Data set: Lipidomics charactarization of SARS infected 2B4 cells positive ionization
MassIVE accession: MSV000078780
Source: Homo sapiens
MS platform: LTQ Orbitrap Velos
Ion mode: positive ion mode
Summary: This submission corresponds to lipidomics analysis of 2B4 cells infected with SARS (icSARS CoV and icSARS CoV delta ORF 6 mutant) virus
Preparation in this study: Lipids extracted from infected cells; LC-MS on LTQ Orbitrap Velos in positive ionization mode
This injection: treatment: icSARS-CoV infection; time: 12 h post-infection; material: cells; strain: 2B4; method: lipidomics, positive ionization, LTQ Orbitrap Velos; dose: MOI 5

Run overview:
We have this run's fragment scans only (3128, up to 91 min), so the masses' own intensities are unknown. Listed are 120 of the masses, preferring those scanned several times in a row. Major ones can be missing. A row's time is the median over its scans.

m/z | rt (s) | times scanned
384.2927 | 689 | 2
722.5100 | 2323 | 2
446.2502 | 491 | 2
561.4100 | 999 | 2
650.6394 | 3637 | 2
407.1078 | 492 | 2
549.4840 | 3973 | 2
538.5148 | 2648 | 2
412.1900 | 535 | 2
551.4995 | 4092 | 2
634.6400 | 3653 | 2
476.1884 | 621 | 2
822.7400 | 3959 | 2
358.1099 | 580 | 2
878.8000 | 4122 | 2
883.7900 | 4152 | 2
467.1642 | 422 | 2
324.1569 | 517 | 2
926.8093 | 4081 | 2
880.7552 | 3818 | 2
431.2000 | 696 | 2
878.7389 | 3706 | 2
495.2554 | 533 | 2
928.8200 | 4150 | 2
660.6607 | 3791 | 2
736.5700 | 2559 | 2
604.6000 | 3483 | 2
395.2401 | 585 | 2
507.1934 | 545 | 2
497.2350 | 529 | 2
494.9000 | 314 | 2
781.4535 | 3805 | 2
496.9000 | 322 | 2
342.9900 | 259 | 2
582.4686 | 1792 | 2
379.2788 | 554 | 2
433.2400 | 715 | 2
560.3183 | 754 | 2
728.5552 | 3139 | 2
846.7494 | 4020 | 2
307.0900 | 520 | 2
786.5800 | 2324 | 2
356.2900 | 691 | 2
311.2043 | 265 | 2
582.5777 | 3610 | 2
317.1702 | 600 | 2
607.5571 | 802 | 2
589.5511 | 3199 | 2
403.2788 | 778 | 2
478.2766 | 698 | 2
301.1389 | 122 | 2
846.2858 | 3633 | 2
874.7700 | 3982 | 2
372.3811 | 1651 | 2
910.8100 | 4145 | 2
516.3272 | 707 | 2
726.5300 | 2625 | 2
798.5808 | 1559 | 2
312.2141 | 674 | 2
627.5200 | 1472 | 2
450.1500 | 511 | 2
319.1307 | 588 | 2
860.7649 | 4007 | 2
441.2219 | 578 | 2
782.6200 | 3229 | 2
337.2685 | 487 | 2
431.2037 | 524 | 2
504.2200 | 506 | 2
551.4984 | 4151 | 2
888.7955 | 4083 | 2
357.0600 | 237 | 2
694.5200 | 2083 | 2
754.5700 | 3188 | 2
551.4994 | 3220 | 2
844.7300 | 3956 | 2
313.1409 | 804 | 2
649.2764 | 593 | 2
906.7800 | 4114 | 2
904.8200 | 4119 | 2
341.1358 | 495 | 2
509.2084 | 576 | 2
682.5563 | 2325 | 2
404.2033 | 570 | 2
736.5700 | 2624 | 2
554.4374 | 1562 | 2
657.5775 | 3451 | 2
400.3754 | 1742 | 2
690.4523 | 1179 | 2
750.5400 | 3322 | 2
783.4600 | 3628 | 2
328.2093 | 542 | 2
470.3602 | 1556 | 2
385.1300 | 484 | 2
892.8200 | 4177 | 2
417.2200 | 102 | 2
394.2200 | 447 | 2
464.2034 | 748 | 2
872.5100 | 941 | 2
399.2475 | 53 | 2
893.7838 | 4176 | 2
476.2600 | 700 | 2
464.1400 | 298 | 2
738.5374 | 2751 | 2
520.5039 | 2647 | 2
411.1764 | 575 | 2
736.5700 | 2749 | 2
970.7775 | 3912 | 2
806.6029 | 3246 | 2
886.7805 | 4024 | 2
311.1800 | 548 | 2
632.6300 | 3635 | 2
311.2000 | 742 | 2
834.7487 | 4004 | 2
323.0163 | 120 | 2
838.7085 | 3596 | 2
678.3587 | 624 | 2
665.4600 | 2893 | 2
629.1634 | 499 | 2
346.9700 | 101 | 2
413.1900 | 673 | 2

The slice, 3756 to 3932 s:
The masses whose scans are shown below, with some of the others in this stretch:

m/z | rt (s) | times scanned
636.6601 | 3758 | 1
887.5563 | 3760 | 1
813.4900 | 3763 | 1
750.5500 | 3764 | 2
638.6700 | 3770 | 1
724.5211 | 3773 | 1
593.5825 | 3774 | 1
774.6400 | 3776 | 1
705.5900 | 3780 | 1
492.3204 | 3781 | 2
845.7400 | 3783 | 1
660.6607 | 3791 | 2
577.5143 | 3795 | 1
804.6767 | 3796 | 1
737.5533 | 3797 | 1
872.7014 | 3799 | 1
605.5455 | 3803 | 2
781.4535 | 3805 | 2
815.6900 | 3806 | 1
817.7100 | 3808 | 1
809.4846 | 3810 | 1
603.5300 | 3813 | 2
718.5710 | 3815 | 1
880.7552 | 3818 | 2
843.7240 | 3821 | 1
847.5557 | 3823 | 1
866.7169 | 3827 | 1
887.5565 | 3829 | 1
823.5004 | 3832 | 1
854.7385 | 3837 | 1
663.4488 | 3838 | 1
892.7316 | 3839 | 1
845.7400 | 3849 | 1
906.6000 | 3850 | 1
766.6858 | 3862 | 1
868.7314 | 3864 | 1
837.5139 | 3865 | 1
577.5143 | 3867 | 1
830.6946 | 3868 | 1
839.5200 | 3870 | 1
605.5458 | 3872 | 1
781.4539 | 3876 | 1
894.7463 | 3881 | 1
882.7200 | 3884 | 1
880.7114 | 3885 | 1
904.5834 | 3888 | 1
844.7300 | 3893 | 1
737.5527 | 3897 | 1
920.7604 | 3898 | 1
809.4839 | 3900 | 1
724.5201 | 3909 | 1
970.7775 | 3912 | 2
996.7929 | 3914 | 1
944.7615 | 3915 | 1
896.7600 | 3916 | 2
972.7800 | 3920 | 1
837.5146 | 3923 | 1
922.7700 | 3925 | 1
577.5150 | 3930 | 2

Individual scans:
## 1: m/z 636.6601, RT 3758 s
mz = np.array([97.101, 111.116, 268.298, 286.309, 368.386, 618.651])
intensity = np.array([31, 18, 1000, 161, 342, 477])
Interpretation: Tentatively N-[(2S,3R)-3-hydroxyoctadecan-2-yl]tetracosanamide, CCCCCCCCCCCCCCCCCCCCCCCC(=O)NC(C)C(O)CCCCCCCCCCCCCCC or a related isomer (C42H85NO2, [M+H]+).
Assigned peaks: 618.651 = C42H84NO+ | 368.386 = C24H50NO+ | 286.309 = C18H40NO+ | 268.298 = C18H38N+

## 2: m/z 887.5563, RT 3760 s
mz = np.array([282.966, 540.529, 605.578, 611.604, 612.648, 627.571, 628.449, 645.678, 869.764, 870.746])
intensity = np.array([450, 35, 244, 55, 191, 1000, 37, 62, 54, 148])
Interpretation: The ion is C45H85NaO13P+. This scan alone may not settle the call.

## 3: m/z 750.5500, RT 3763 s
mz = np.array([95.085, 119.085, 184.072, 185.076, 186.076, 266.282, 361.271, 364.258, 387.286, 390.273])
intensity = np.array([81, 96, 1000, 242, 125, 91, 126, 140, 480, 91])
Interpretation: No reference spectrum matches. Formula: undetermined. Small ions: 119.085 C9H11+, 95.085 C7H11+.

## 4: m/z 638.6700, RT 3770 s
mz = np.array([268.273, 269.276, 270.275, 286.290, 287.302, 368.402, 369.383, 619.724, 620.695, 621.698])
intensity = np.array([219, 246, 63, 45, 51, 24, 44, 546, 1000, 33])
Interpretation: Reads as inorganic or metal-containing ion. This scan alone may not settle the call.

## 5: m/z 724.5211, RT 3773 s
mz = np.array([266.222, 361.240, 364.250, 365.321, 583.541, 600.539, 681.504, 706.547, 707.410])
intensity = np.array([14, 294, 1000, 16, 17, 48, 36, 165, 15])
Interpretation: The ion is C41H75NO7P+. Likely class: Glycerophospholipids. This scan alone may not settle the call.

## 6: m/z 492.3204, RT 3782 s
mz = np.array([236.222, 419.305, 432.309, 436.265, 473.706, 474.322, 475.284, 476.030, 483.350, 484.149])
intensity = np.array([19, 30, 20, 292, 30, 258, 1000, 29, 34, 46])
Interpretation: Tentative composition C28H47NO4P+. This ion alone may not settle the call.

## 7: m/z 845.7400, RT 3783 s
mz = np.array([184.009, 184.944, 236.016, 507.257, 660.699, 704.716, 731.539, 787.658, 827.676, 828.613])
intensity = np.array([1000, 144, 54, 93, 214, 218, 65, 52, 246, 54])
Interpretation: Tentative composition C49H102N2O6P+. Some main peaks are unassigned, so the spectrum may be mixed.

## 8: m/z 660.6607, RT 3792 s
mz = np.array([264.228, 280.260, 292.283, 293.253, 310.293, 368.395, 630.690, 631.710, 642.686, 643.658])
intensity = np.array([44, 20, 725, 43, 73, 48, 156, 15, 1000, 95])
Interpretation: Reads as inorganic or metal-containing ion.

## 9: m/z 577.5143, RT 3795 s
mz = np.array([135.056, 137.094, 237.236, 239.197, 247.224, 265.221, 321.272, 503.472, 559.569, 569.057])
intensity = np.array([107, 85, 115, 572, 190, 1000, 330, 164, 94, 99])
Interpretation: The ion is C37H69O4+. This scan alone may not settle the call.

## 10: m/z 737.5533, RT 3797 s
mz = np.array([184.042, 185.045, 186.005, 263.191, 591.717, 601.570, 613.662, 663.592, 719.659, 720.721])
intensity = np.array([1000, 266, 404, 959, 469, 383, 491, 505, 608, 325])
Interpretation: Tentative composition C42H78N2O6P+. This scan alone may not settle the call.

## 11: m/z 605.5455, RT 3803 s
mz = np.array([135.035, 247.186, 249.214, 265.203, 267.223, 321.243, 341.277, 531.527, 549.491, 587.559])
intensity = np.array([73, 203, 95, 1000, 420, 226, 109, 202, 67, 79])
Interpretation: The ion is C39H73O4+. This scan alone may not settle the call.

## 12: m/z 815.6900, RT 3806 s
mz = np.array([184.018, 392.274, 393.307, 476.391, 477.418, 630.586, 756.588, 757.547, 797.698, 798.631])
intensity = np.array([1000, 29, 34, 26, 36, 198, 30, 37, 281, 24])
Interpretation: Tentative composition C47H96N2O6P+.

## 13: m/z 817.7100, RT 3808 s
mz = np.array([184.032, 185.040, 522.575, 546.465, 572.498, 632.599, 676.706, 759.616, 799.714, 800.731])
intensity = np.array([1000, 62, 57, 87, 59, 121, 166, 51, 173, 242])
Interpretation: Tentative composition C47H98N2O6P+. This scan alone may not settle the call.

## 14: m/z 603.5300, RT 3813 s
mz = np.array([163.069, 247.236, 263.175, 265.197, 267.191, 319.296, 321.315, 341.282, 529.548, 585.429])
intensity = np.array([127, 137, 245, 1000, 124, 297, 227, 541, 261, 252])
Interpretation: Tentative composition C39H71O4+.

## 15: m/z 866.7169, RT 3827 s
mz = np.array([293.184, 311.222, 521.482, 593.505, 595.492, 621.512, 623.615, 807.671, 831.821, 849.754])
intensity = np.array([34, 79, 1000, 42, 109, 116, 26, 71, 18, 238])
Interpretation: The ion is C55H96NO6+. This scan alone may not settle the call.

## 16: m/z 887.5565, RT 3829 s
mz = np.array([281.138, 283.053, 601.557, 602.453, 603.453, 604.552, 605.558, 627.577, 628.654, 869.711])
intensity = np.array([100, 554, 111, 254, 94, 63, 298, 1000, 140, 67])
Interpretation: The ion is C45H85NaO13P+. This scan alone may not settle the call.

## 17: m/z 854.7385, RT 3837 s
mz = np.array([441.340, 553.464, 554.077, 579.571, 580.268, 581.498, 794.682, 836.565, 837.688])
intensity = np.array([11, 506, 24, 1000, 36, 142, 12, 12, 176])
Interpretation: The ion is C51H100NO8+. This scan alone may not settle the call.

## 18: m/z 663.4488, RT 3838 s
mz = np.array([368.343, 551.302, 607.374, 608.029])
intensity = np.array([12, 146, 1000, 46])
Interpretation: Tentative composition C42H64O4P+. This scan alone may not settle the call. Some main peaks are unassigned, so the spectrum may be mixed.

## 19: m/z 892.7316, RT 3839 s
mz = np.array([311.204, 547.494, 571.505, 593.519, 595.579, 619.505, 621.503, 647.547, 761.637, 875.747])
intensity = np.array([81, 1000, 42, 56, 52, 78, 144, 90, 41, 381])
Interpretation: Tentative composition C57H98NO6+.
Assigned peaks: 761.637 = C51H85O4+ | 621.503 = C38H69O6+ | 619.505 = C42H67O3+ | 595.579 = C42H75O+ | 571.505 = C38H67O3+ | 547.494 = C35H65NO3+•

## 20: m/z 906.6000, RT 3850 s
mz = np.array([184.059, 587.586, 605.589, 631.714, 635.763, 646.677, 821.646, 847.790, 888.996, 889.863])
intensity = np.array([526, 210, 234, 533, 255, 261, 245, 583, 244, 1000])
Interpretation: Tentative composition C47H89NO13P+. Some main peaks are unassigned, so the spectrum may be mixed.

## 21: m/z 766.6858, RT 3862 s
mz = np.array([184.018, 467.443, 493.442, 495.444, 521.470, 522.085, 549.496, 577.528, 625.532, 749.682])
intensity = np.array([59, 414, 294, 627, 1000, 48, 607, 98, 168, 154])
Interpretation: Tentative composition C47H92NO6+.

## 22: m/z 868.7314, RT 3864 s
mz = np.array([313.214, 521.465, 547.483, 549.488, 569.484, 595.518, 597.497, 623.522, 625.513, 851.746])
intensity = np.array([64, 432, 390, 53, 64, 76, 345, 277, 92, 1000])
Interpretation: Tentative composition C55H98NO6+.

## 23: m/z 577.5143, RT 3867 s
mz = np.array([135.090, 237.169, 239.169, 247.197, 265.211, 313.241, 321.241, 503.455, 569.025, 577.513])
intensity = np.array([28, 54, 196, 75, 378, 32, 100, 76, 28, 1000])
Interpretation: The ion is C37H69O4+. This scan alone may not settle the call.

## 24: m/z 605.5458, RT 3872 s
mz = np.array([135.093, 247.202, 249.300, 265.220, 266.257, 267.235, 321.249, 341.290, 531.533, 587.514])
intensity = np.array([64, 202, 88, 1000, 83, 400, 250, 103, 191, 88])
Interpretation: Tentative composition C39H73O4+. This scan alone may not settle the call.

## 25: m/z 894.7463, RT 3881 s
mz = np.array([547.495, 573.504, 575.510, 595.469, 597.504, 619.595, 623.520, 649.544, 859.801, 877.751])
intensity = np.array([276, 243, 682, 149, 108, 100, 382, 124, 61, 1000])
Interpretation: Tentative composition C57H100NO6+.
Assigned peaks: 623.520 = C38H71O6+ | 597.504 = C36H69O6+ | 595.469 = C39H63O4+ | 573.504 = C34H69O6+

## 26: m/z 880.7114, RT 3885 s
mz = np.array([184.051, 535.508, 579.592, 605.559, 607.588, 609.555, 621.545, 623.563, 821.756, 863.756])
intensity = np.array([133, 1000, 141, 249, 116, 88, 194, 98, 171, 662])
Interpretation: Tentatively the lipid PC O-44:4 (C52H98NO7P, [M+H]+). This scan alone may not settle the call.
Assigned peaks: 609.555 = C42H73O2+ | 605.559 = C36H78O4P+ | 535.508 = C38H65N+•

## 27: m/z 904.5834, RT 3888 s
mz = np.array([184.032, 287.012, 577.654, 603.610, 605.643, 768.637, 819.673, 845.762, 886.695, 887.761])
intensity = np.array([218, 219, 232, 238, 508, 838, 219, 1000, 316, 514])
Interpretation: Tentative composition C47H87NO13P+. This scan alone may not settle the call.

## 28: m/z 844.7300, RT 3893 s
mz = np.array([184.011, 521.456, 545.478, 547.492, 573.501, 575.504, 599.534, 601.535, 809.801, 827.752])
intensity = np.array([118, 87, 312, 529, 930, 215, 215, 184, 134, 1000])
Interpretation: Tentative composition C53H98NO6+. This scan alone may not settle the call.

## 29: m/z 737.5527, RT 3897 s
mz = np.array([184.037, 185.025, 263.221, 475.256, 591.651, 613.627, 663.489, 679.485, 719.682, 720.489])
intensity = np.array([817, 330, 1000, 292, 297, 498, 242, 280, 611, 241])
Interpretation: Tentative composition C42H78N2O6P+. This scan alone may not settle the call.

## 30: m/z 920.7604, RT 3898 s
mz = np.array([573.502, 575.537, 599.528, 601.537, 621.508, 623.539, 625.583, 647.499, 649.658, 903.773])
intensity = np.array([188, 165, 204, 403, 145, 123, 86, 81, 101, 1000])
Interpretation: Tentative composition C59H102NO6+. This scan alone may not settle the call.

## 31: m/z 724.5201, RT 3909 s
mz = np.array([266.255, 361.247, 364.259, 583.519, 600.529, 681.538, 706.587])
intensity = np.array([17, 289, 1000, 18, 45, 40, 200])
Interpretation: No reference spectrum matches. Formula candidates: C39H76NNaO7P+, score 0.63; C41H75NO7P+, score 0.11. Top candidate: [M+Na]+ of C39H76NO7P.

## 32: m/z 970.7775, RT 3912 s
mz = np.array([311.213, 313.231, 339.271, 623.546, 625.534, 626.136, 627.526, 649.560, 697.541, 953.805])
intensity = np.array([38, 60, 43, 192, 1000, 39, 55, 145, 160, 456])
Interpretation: Tentative composition C63H104NO6+.
Assigned peaks: 649.560 = C40H75NO5+• | 625.534 = C38H73O6+

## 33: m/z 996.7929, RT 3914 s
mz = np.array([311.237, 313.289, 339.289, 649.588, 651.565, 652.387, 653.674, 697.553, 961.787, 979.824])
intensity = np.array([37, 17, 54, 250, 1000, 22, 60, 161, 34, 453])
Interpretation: Tentative composition C65H106NO6+.
Assigned peaks: 697.553 = C48H73O3+ | 651.565 = C44H75O3+ | 649.588 = C45H77O2+

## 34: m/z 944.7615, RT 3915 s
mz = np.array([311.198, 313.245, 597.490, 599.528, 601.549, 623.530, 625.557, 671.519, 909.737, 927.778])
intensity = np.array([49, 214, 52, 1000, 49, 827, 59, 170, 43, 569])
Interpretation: The ion is C61H102NO6+. This scan alone may not settle the call.

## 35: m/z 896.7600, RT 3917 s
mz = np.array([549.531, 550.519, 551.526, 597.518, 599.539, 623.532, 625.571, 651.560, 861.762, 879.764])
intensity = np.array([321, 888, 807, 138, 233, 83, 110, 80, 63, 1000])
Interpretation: Tentative composition C57H102NO6+. This scan alone may not settle the call.
Assigned peaks: 879.764 = C57H101NO5+• | 625.571 = C39H77O5+ | 597.518 = C40H69O3+

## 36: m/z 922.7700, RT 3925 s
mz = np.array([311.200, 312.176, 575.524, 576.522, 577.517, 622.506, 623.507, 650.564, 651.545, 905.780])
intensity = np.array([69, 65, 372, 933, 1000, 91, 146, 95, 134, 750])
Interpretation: Tentative composition C59H102NO6+. What was isolated is the M+2 isotope of that ion.

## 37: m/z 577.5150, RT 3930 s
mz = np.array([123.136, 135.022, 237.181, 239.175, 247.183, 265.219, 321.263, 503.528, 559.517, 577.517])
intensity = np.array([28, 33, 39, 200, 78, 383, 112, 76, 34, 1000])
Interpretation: Tentative composition C37H69O4+. This scan alone may not settle the call.

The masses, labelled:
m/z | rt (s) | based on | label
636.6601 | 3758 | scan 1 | tentatively N-[(2S,3R)-3-hydroxyoctadecan-2-yl]tetracosanamide or an isomer, C42H85NO2 [M+H]+
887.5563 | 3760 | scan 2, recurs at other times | probably C45H85NaO13P+ (perhaps background, or a peak's tail)
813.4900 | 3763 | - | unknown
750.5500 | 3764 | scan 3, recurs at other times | unknown (perhaps background, or a peak's tail)
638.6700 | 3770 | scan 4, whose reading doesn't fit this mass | unknown
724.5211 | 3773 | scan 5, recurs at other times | probably C41H75NO7P+ (perhaps background, or a peak's tail)
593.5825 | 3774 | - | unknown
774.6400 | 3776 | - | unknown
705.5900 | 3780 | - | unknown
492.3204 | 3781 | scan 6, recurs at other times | tentatively C28H47NO4P+ (perhaps background, or a peak's tail)
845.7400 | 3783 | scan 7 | tentatively C49H102N2O6P+ (the spectrum may be mixed)
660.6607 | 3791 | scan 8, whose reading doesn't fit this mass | unknown
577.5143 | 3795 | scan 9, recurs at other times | probably C37H69O4+ (perhaps background, or a peak's tail)
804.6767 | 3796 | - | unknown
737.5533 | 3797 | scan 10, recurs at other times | tentatively C42H78N2O6P+ (perhaps background, or a peak's tail)
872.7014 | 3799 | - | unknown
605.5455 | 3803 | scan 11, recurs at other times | probably C39H73O4+ (perhaps background, or a peak's tail)
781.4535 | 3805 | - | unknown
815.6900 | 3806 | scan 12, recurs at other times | tentatively C47H96N2O6P+ (perhaps background, or a peak's tail)
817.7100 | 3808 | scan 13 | tentatively C47H98N2O6P+
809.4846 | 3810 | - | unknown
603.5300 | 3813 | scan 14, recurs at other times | tentatively C39H71O4+ (perhaps background, or a peak's tail)
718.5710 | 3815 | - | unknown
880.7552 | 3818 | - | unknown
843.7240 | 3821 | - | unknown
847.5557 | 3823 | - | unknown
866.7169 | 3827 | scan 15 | probably C55H96NO6+
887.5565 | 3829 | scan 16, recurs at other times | probably C45H85NaO13P+ (perhaps background, or a peak's tail)
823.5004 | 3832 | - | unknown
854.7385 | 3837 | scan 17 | probably C51H100NO8+
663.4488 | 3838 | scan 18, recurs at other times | tentatively C42H64O4P+ (the spectrum may be mixed) (perhaps background, or a peak's tail)
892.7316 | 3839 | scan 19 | tentatively C57H98NO6+
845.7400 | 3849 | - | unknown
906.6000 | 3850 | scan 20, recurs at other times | tentatively C47H89NO13P+ (the spectrum may be mixed) (perhaps background, or a peak's tail)
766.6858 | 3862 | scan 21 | tentatively C47H92NO6+
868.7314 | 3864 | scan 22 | tentatively C55H98NO6+
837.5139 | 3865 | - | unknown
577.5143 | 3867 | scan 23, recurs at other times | probably C37H69O4+ (perhaps background, or a peak's tail)
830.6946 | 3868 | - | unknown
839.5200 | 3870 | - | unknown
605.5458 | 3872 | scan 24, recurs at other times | tentatively C39H73O4+ (perhaps background, or a peak's tail)
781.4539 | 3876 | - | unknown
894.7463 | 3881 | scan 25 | tentatively C57H100NO6+
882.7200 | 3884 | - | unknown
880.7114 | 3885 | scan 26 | tentatively PC O-44:4, C52H98NO7P [M+H]+
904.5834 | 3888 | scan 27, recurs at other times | tentatively C47H87NO13P+ (perhaps background, or a peak's tail)
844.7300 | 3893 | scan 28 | tentatively C53H98NO6+
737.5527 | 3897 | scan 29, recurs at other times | tentatively C42H78N2O6P+ (perhaps background, or a peak's tail)
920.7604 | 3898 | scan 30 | tentatively C59H102NO6+
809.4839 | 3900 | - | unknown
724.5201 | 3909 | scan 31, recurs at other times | unknown (perhaps background, or a peak's tail)
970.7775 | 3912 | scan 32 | tentatively C63H104NO6+
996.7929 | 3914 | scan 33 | tentatively C65H106NO6+
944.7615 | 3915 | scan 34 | probably C61H102NO6+
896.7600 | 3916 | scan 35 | tentatively C57H102NO6+
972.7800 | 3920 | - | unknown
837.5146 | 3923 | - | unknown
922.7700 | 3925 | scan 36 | perhaps an isotope peak of C59H102NO6+
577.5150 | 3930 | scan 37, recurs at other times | tentatively C37H69O4+ (perhaps background, or a peak's tail)